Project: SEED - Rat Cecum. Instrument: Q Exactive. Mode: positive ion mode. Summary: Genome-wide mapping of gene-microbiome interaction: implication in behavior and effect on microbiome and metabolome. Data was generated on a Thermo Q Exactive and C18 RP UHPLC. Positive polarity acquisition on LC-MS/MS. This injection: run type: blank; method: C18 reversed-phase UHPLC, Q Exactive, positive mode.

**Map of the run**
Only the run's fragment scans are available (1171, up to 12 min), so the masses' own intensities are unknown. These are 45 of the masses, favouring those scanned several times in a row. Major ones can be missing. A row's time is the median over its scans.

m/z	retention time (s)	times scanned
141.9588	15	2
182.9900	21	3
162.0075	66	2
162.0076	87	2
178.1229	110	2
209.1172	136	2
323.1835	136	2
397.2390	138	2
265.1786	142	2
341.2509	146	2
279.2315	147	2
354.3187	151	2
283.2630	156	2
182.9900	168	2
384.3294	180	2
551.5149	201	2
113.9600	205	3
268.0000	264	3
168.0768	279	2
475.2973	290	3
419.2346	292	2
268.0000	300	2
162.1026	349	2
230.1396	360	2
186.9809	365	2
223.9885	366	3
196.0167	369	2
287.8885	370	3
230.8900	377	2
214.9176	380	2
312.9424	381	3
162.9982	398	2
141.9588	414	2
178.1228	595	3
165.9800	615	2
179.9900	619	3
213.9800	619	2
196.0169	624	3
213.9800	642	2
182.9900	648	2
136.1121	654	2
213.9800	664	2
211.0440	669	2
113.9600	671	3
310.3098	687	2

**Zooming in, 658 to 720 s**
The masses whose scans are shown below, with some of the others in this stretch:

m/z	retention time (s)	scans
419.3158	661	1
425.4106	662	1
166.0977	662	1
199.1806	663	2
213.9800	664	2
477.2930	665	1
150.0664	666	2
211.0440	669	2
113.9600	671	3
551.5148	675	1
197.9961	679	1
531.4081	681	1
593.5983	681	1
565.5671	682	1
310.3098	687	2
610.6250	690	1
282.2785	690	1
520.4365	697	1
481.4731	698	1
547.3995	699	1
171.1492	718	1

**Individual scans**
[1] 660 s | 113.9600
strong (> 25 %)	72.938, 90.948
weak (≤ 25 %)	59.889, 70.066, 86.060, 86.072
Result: Likely inorganic or metal-containing ion.

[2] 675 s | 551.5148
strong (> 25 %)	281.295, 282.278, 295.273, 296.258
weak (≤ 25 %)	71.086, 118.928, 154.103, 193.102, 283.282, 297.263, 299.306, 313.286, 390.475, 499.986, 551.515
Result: Best ion formula, uncertain: C34H67N2O3+.
Peak formulas, by exact mass: m/z 281.295 C18H37N2+; m/z 282.278 C18H36NO+; m/z 296.258 C18H34NO2+; m/z 299.306 C18H39N2O+; m/z 313.286 C18H37N2O2+; m/z 551.515 precursor

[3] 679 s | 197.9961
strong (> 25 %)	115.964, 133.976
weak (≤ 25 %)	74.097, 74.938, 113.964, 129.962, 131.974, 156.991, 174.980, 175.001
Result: Likely inorganic or metal-containing ion.

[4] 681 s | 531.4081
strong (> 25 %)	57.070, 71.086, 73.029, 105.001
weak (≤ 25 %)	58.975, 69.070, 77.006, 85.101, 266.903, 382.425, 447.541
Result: Likely CCCCCCCCCCCCOC(=O)CCSCCC(=O)OCCCCCCC(O)CCCCC or a close isomer (C30H58O5S, [M+H]+). Likely class: Carboxylic acids and derivatives.
Peak formulas, by exact mass: m/z 57.070 C4H9+; m/z 69.070 C5H9+; m/z 71.086 C5H11+; m/z 73.029 C3H5O2+; m/z 77.006 C2H5OS+; m/z 85.101 C6H13+; m/z 105.001 C3H5O2S+

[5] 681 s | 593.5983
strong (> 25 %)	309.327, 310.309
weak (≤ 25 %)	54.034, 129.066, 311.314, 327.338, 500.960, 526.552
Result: Composition C38H77N2O2+; not identified further. A better scan would help confirm this.

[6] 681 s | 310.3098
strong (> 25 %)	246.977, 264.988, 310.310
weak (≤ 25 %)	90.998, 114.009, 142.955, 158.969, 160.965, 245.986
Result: Best ion formula, uncertain: C20H40NO+. A better scan would help confirm this.

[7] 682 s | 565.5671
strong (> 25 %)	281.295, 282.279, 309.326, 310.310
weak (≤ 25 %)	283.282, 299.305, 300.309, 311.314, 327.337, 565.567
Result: Tentatively N-[2-(hexadecanoylamino)ethyl]octadecanamide, CCCCCCCCCCCCCCCCCC(=O)NCCNC(=O)CCCCCCCCCCCCCCC or a related isomer (C36H72N2O2, [M+H]+). Likely class: Fatty Acyls.
Peak formulas, by exact mass: m/z 281.295 C18H37N2+; m/z 282.279 C18H36NO+; m/z 299.305 C18H39N2O+; m/z 309.326 C20H41N2+; m/z 310.310 C20H40NO+; m/z 327.337 C20H43N2O+; m/z 565.567 precursor
Structure candidates for C36H72N2O2 [M+H]+, most likely first: N-[2-(hexadecanoylamino)ethyl]octadecanamide, CCCCCCCCCCCCCCCCCC(=O)NCCNC(=O)CCCCCCCCCCCCCCC, p=43%; not listed, p=57%

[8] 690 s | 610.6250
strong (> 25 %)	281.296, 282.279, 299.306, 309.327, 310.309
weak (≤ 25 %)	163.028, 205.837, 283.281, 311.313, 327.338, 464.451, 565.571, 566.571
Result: Best ion formula, uncertain: C38H80N3O2+. This ion alone may not settle the call.
Peak formulas, by exact mass: m/z 281.296 C18H37N2+; m/z 282.279 C18H36NO+; m/z 299.306 C18H39N2O+; m/z 309.327 C20H41N2+; m/z 327.338 C20H43N2O+

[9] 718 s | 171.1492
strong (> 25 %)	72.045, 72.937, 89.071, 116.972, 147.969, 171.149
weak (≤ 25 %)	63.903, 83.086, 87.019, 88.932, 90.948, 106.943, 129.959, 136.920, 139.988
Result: Ion C9H19N2O+, likely [M+H]+ of C9H18N2O; structure open.
Peak formulas, by exact mass: m/z 72.045 C3H6NO+ (loss of C6H13N); m/z 83.086 C6H11+ (loss of C3H8N2O); m/z 89.071 C3H9N2O+ (loss of C6H10); m/z 171.149 precursor
Structure candidates for C9H18N2O [M+H]+, most likely first: 3-Cyclohexyl-1,1-dimethylurea, CN(C)C(=O)NC1CCCCC1, p=29%; not listed, p=71%

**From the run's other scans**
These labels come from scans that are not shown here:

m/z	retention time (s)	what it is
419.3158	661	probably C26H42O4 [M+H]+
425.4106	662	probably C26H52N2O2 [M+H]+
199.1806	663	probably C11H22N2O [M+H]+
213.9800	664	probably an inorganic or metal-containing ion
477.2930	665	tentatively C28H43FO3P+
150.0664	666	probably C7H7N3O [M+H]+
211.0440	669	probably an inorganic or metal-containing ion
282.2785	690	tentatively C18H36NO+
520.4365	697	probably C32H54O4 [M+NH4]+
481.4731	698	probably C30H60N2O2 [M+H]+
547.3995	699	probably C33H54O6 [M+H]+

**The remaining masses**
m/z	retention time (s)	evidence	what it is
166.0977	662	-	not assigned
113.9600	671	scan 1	probably an inorganic or metal-containing ion
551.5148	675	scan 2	tentatively C34H67N2O3+
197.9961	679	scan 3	probably an inorganic or metal-containing ion
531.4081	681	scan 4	likely CCCCCCCCCCCCOC(=O)CCSCCC(=O)OCCCCCCC(O)CCCCC or an isomer, C30H58O5S [M+H]+, usually a lab contaminant
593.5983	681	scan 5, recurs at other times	probably C38H77N2O2+ (perhaps background, or a peak's tail)
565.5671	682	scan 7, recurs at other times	tentatively N-[2-(hexadecanoylamino)ethyl]octadecanamide or an isomer, C36H72N2O2 [M+H]+, usually a lab contaminant (perhaps background, or a peak's tail)
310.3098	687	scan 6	tentatively C20H40NO+
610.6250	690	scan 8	tentatively C38H80N3O2+
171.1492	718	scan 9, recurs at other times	probably C9H18N2O [M+H]+ (perhaps background, or a peak's tail)